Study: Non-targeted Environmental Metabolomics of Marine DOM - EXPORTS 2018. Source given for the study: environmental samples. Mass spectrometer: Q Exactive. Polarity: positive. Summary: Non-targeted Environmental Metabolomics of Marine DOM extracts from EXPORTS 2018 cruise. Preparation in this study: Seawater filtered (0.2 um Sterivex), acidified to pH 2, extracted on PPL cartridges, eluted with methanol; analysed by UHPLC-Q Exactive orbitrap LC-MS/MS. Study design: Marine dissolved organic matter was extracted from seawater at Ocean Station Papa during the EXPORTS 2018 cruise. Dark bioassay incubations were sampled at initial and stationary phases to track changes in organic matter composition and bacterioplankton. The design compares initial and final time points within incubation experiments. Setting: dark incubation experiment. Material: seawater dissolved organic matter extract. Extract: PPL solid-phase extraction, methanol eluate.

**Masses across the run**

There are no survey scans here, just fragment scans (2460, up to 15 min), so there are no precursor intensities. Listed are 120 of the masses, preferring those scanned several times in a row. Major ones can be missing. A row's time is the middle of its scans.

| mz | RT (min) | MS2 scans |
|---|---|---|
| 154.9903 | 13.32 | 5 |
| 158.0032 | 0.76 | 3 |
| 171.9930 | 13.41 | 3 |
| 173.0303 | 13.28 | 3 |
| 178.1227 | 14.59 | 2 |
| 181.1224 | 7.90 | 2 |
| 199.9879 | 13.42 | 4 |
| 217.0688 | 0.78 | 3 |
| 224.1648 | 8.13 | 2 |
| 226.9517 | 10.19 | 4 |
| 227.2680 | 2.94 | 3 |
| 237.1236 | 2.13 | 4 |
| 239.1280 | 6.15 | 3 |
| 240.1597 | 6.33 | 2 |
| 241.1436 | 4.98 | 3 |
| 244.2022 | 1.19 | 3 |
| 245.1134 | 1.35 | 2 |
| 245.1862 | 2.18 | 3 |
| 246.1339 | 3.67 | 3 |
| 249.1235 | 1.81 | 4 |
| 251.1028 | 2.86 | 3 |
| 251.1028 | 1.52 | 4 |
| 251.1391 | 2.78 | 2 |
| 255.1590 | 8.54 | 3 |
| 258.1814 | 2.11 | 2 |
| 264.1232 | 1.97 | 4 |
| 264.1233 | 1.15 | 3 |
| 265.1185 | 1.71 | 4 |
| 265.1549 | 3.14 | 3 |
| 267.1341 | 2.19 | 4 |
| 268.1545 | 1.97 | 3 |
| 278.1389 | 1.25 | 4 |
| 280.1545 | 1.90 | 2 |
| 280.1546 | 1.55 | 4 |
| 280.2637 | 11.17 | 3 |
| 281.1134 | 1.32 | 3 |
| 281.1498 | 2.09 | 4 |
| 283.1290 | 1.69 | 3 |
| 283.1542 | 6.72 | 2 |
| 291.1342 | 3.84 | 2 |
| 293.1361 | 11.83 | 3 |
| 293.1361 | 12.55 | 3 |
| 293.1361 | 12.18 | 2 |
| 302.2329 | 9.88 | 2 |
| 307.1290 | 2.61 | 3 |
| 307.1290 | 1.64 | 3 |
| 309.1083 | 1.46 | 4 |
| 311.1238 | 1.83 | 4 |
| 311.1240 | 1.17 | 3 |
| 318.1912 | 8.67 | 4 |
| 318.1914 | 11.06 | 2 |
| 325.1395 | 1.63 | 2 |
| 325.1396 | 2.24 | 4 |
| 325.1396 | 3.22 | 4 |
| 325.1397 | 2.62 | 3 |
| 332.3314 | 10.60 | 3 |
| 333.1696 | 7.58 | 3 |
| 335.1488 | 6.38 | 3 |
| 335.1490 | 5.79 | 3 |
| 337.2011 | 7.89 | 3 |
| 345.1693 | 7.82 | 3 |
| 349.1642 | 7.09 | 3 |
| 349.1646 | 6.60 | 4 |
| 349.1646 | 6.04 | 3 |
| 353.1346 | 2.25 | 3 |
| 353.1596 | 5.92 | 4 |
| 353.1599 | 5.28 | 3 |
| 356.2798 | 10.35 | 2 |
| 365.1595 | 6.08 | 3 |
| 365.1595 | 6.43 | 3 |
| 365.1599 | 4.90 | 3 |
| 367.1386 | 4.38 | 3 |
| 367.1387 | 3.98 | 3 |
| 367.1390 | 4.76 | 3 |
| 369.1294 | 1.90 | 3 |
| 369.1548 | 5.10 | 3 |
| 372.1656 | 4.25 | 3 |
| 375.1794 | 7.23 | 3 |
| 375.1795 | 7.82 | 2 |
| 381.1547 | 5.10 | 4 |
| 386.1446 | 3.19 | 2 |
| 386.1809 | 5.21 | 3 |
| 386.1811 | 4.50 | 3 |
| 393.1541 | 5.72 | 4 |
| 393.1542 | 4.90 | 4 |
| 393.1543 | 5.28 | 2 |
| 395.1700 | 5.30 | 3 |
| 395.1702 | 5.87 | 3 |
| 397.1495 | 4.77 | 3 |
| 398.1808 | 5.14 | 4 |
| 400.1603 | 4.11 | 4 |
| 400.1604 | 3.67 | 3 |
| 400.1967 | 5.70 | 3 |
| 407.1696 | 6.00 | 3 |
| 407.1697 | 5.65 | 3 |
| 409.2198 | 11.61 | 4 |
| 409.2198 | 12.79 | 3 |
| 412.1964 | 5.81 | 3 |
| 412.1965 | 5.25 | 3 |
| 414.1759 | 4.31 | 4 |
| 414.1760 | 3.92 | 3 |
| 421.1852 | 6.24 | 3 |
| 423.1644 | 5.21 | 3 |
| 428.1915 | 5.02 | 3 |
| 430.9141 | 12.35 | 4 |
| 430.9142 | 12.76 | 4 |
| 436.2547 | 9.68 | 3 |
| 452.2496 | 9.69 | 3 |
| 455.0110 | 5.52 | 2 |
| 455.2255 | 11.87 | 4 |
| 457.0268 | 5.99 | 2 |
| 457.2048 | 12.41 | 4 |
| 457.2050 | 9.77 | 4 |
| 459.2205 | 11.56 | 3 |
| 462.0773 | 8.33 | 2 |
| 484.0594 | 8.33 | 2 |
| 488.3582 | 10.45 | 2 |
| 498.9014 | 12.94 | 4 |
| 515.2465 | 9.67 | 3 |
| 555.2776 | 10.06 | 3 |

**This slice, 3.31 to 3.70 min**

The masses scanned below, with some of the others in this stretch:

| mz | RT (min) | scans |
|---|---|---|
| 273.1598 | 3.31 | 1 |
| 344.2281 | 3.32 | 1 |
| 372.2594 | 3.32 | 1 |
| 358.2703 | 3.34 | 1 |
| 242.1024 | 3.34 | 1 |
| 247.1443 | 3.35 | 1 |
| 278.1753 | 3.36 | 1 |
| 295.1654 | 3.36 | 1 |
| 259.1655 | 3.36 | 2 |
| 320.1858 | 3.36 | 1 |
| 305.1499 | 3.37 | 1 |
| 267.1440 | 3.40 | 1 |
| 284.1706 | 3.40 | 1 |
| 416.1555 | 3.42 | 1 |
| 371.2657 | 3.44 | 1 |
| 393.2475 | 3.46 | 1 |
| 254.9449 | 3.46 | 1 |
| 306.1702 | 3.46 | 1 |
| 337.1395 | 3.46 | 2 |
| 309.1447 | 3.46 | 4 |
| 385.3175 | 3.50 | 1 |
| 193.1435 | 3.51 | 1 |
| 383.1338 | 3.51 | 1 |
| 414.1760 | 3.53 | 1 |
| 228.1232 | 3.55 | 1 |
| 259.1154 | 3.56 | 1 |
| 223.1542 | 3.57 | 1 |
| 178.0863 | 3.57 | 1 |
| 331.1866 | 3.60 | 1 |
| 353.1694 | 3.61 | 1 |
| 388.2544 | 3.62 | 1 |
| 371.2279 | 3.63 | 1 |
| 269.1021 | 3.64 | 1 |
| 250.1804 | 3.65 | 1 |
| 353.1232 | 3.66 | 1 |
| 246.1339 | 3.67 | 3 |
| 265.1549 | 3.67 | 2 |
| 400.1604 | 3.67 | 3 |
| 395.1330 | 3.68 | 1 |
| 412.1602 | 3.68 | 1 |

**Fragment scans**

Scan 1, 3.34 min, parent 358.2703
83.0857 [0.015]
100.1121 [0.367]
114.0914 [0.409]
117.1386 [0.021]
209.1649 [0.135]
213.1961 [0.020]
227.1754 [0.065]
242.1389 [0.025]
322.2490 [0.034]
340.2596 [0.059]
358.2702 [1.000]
Ion C18H36N3O4+, likely [M+H]+ of C18H35N3O4; structure open. Class: Fatty Acyls.
Possible structures for C18H35N3O4 [M+H]+ (probability):
- 6-[6-(6-aminohexanoylamino)hexanoylamino]hexanoic acid, NCCCCCC(=O)NCCCCCC(=O)NCCCCCC(=O)O: 0.06
- NCCCCCCNC(=O)CCCCC(=O)NCCCCCC(=O)O (in silico): 0.05
- other: 0.89

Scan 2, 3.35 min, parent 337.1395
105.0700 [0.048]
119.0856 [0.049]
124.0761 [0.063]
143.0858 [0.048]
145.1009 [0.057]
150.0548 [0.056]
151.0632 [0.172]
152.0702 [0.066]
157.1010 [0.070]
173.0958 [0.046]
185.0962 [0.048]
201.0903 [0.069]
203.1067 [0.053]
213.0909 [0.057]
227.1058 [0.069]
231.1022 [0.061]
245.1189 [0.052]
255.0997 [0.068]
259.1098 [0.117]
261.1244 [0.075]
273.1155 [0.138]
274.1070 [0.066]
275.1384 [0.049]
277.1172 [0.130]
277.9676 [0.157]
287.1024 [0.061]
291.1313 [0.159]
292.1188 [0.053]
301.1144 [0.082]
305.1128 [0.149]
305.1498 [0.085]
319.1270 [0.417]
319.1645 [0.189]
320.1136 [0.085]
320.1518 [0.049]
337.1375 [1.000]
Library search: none. No confident formula. Precursor loses NH3 to 320.1136, CH4O to 305.1128, CH3NO to 292.1188. Low-mass fragments fit 157.1010 C12H13+, 145.1009 C11H13+, 124.0761 C7H10NO+, 119.0856 C9H11+, 105.0700 C8H9+.

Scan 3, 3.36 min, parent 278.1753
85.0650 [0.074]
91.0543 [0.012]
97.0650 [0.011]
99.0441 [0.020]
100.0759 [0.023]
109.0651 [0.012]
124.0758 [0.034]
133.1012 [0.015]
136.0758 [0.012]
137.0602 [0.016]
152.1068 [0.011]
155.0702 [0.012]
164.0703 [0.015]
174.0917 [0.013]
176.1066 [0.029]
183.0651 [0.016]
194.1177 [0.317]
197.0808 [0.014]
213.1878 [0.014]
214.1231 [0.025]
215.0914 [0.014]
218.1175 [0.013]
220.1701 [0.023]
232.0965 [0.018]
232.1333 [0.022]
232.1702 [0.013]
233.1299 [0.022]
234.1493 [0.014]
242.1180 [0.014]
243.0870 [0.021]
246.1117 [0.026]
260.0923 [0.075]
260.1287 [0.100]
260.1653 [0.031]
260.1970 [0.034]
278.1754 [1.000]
The ion is C16H24NO3+.

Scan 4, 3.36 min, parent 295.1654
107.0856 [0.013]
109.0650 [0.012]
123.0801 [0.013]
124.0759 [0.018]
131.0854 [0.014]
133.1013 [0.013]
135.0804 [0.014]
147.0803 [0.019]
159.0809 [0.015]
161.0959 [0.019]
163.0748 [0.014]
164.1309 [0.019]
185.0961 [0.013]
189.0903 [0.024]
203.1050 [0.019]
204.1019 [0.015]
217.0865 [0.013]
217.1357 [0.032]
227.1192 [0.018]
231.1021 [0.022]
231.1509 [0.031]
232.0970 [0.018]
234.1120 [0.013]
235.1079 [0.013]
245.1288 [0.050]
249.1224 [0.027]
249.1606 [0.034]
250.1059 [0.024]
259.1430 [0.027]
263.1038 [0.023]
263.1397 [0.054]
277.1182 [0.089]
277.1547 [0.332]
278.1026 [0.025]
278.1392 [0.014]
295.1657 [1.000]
The ion is C15H23N2O4+.

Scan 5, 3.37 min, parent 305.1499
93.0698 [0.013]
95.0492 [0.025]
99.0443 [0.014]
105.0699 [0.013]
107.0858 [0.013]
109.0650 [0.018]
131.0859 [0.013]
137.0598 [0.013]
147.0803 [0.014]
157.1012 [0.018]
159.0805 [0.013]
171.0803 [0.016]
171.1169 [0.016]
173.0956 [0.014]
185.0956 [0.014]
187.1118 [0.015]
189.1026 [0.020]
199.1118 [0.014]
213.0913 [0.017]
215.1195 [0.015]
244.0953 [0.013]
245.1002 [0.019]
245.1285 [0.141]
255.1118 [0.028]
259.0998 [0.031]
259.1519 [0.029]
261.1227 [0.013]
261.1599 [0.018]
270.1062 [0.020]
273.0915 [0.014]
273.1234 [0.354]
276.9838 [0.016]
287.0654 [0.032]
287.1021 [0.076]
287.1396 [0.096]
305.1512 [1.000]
Fragments: 287.1396 C16H19N2O3+, 273.1234 C15H17N2O3+, 245.1285 C14H17N2O2+. Ion C16H21N2O4+, likely [M+H]+ of C16H20N2O4; structure open.
Possible structures for C16H20N2O4 [M+H]+ (probability):
- Tomaymycin, CC=C1CC2C(OC)Nc3cc(O)c(OC)cc3C(=O)N2C1: 0.42
- other: 0.58

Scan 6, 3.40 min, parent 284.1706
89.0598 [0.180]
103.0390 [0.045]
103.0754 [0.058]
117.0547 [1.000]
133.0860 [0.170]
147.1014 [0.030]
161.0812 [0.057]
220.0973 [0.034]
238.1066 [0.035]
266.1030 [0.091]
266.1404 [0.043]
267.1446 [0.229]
Ion C11H26NO7+, likely [M+NH4]+ of C11H22O7; structure open. Class: Carboxylic acids and derivatives.

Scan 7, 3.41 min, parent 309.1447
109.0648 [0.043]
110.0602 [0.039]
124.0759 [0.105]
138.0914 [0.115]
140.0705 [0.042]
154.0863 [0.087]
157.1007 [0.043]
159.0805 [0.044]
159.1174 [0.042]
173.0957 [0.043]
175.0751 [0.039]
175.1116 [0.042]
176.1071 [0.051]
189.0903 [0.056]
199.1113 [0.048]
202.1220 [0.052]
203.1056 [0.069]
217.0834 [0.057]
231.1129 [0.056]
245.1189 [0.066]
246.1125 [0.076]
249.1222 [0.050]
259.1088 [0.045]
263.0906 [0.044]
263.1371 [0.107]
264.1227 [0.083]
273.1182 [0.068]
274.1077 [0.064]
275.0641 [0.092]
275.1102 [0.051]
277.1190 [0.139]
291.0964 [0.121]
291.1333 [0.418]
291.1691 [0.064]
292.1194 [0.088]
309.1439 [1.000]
Peaks explained: 291.1333 C15H19N2O4+, 277.1190 C14H17N2O4+. Ion formula probably C15H21N2O5+.

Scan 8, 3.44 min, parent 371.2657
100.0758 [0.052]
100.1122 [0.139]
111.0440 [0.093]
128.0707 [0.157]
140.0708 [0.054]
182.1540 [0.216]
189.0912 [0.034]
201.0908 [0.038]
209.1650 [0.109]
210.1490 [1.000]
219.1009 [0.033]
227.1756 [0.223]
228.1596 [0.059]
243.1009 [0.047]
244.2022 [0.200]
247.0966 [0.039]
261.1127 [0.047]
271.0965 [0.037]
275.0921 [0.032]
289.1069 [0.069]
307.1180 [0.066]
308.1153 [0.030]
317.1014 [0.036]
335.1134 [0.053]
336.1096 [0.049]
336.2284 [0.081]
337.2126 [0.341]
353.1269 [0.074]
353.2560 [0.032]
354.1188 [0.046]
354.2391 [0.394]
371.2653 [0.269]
Assigned product ions: 354.2391 C18H32N3O4+, 227.1756 C12H23N2O2+, 210.1490 C12H20NO2+. The ion is C18H35N4O4+.

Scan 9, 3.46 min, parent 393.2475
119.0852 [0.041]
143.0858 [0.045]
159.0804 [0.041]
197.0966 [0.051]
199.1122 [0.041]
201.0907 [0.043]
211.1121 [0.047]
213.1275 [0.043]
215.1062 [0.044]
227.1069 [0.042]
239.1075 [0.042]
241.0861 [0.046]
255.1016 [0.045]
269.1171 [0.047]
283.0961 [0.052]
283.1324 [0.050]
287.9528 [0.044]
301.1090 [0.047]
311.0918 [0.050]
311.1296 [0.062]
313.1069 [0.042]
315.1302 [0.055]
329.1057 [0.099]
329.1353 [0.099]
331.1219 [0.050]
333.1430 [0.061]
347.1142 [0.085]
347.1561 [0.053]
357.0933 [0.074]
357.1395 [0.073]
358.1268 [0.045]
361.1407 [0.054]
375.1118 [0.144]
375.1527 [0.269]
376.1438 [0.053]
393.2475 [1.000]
The ion is C18H34N4NaO4+. Another ion of the same compound would help confirm this.

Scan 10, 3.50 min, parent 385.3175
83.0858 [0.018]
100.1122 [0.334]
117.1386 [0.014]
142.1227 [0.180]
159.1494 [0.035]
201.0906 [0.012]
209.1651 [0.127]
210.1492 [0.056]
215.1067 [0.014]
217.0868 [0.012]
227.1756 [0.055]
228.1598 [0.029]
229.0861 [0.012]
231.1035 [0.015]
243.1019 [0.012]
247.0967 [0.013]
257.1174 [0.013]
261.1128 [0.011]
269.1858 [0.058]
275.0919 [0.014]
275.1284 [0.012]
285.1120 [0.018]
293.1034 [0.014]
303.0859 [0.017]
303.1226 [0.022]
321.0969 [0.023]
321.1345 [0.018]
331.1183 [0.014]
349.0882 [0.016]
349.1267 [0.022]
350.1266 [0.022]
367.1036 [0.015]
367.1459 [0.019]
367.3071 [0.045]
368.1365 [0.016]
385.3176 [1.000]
Ion C20H41N4O3+, likely [M+H]+ of C20H40N4O3; structure open. Class: Carboxylic acids and derivatives.
Possible structures for C20H40N4O3 [M+H]+ (probability):
- CC(=O)NCCCCCCNC(=O)CCCCC(=O)NCCCCCCN (in silico): 0.19
- other: 0.81

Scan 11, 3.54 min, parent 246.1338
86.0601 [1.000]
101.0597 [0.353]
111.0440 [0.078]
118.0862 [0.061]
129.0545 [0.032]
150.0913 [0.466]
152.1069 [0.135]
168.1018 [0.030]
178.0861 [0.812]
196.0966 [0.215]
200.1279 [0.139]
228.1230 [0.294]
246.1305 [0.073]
Assigned product ions: 178.0861 C10H12NO2+, 150.0913 C9H12NO+, 101.0597 C5H9O2+, 86.0601 C4H8NO+. The ion is C11H20NO5+. Class: Carboxylic acids and derivatives.

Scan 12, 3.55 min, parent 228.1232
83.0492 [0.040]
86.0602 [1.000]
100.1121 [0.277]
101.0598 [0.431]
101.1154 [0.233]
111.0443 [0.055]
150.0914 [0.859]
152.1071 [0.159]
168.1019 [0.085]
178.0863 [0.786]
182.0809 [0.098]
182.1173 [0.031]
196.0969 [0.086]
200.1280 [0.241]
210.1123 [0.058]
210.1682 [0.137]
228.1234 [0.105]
Fragment formulas: 150.0914 C9H12NO+, 86.0602 C4H8NO+. The ion is C11H18NO4+.

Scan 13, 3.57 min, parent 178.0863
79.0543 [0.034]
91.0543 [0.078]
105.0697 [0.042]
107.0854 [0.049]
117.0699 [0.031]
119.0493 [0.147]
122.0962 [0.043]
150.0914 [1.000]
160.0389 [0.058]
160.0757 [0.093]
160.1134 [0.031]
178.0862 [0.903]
The ion is C10H12NO2+. A better scan would help confirm this.

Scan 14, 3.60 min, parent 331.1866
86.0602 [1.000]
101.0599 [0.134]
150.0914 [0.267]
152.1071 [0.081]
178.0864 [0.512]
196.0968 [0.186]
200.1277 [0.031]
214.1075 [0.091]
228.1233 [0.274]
Ion C15H27N2O6+, likely [M+H]+ of C15H26N2O6; structure open. Class: Carboxylic acids and derivatives.
Possible structures for C15H26N2O6 [M+H]+ (probability):
- O=C(O)CCCNC(=O)CCCCCC(=O)NCCCC(=O)O: 0.10
- other: 0.90

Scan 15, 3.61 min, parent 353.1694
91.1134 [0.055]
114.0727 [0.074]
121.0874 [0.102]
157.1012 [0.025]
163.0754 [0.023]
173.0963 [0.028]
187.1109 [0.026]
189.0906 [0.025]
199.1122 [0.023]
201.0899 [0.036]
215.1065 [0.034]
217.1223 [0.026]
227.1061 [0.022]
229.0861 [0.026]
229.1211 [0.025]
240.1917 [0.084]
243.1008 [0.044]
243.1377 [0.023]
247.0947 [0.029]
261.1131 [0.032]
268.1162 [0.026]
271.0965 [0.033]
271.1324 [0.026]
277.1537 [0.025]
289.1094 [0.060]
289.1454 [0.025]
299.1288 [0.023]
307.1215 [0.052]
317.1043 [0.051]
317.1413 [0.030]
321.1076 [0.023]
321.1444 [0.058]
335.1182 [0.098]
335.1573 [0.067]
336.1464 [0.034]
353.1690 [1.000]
Comes out with scan 14, and the two masses fit one molecule, C15H26N2O6, as [M+H]+ there and [M+Na]+ here. So this ion is probably C15H26N2NaO6+.

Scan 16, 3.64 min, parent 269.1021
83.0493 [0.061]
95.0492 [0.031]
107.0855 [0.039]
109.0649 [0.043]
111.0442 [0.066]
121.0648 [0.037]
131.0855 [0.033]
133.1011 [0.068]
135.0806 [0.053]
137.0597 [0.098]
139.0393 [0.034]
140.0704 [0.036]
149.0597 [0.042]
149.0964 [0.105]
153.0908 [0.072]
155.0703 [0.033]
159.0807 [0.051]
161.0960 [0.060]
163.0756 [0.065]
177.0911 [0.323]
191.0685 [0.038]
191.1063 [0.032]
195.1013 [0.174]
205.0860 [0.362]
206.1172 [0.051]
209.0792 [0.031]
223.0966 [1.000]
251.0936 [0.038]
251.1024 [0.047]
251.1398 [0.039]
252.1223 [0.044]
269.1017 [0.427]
Ion C13H17O6+, likely [M+H]+ of C13H16O6; structure open.

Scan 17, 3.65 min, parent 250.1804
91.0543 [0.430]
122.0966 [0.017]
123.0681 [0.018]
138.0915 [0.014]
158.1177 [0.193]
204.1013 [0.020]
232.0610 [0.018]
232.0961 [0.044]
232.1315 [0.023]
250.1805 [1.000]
Assigned ions: 158.1177 C8H16NO2+, 91.0543 C7H7+. Ion C15H24NO2+, likely [M]+ of C15H24NO2; structure open.
Possible structures (probability):
- C[N+](C)(CCCCCC(=O)O)Cc1ccccc1 as [M]+ (in silico): 0.21
- 8-(benzylamino)octanoic acid, O=C(O)CCCCCCCNCc1ccccc1 as [M+H]+: 0.03
- other: 0.76

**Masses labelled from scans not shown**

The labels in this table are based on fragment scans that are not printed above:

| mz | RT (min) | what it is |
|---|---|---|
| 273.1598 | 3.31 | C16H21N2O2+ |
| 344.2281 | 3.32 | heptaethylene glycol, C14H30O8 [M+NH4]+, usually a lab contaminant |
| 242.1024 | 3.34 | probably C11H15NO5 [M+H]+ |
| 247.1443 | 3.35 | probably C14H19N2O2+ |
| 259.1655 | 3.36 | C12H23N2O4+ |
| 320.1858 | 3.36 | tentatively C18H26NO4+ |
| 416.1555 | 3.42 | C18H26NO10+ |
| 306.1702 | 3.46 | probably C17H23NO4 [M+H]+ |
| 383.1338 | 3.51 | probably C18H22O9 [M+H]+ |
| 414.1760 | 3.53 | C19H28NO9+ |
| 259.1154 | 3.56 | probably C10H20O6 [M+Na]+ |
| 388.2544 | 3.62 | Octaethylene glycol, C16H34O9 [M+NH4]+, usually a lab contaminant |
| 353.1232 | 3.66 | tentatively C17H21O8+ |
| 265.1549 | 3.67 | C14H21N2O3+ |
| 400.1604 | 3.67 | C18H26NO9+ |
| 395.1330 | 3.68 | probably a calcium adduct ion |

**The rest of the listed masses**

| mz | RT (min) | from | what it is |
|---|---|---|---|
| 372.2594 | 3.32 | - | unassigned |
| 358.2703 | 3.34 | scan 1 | probably C18H35N3O4 [M+H]+ |
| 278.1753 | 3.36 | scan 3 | C16H24NO3+ |
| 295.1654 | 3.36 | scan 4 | C15H23N2O4+ |
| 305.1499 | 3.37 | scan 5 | probably C16H20N2O4 [M+H]+ |
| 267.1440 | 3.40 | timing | probably [M+H]+ of the molecule that gives 284.1706 (C11H22O7), in a PEG-type series, so probably a contaminant |
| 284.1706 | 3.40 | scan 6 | probably C11H22O7 [M+NH4]+, in a PEG-type series, so probably a contaminant |
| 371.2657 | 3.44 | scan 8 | C18H35N4O4+ |
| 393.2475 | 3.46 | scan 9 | probably C18H34N4NaO4+ |
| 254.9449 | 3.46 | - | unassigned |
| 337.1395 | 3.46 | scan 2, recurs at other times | unassigned (perhaps background, or a peak's tail) |
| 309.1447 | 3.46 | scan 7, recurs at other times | tentatively C15H21N2O5+ (perhaps background, or a peak's tail) |
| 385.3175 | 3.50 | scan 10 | probably C20H40N4O3 [M+H]+ |
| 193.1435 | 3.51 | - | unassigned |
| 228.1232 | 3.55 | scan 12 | C11H18NO4+ |
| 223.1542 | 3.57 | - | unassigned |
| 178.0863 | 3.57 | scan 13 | probably C10H12NO2+ |
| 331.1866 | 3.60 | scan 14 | probably C15H26N2O6 [M+H]+ |
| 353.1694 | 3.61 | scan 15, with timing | probably [M+Na]+ of the molecule that gives 331.1866 (C15H26N2O6) |
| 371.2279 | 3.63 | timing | probably [M+H]+ of the molecule that gives 388.2544 (Octaethylene glycol), usually a lab contaminant |
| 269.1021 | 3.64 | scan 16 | probably C13H16O6 [M+H]+ |
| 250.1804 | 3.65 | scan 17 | probably C15H24NO2 [M]+ |
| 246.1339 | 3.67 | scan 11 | C11H20NO5+ |
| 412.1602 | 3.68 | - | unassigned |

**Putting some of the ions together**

- At 3.40 min, 2 masses probably come from one molecule, C11H22O7, in a PEG-type series, so probably a contaminant: 284.1706 [M+NH4]+ and 267.1440 [M+H]+.
- At 3.60 min, 2 masses probably come from one molecule, C15H26N2O6: 331.1866 [M+H]+ and 353.1694 [M+Na]+.
- At 3.62 min, 2 masses probably come from one molecule, Octaethylene glycol (C16H34O9), usually a lab contaminant: 388.2544 [M+NH4]+ and 371.2279 [M+H]+.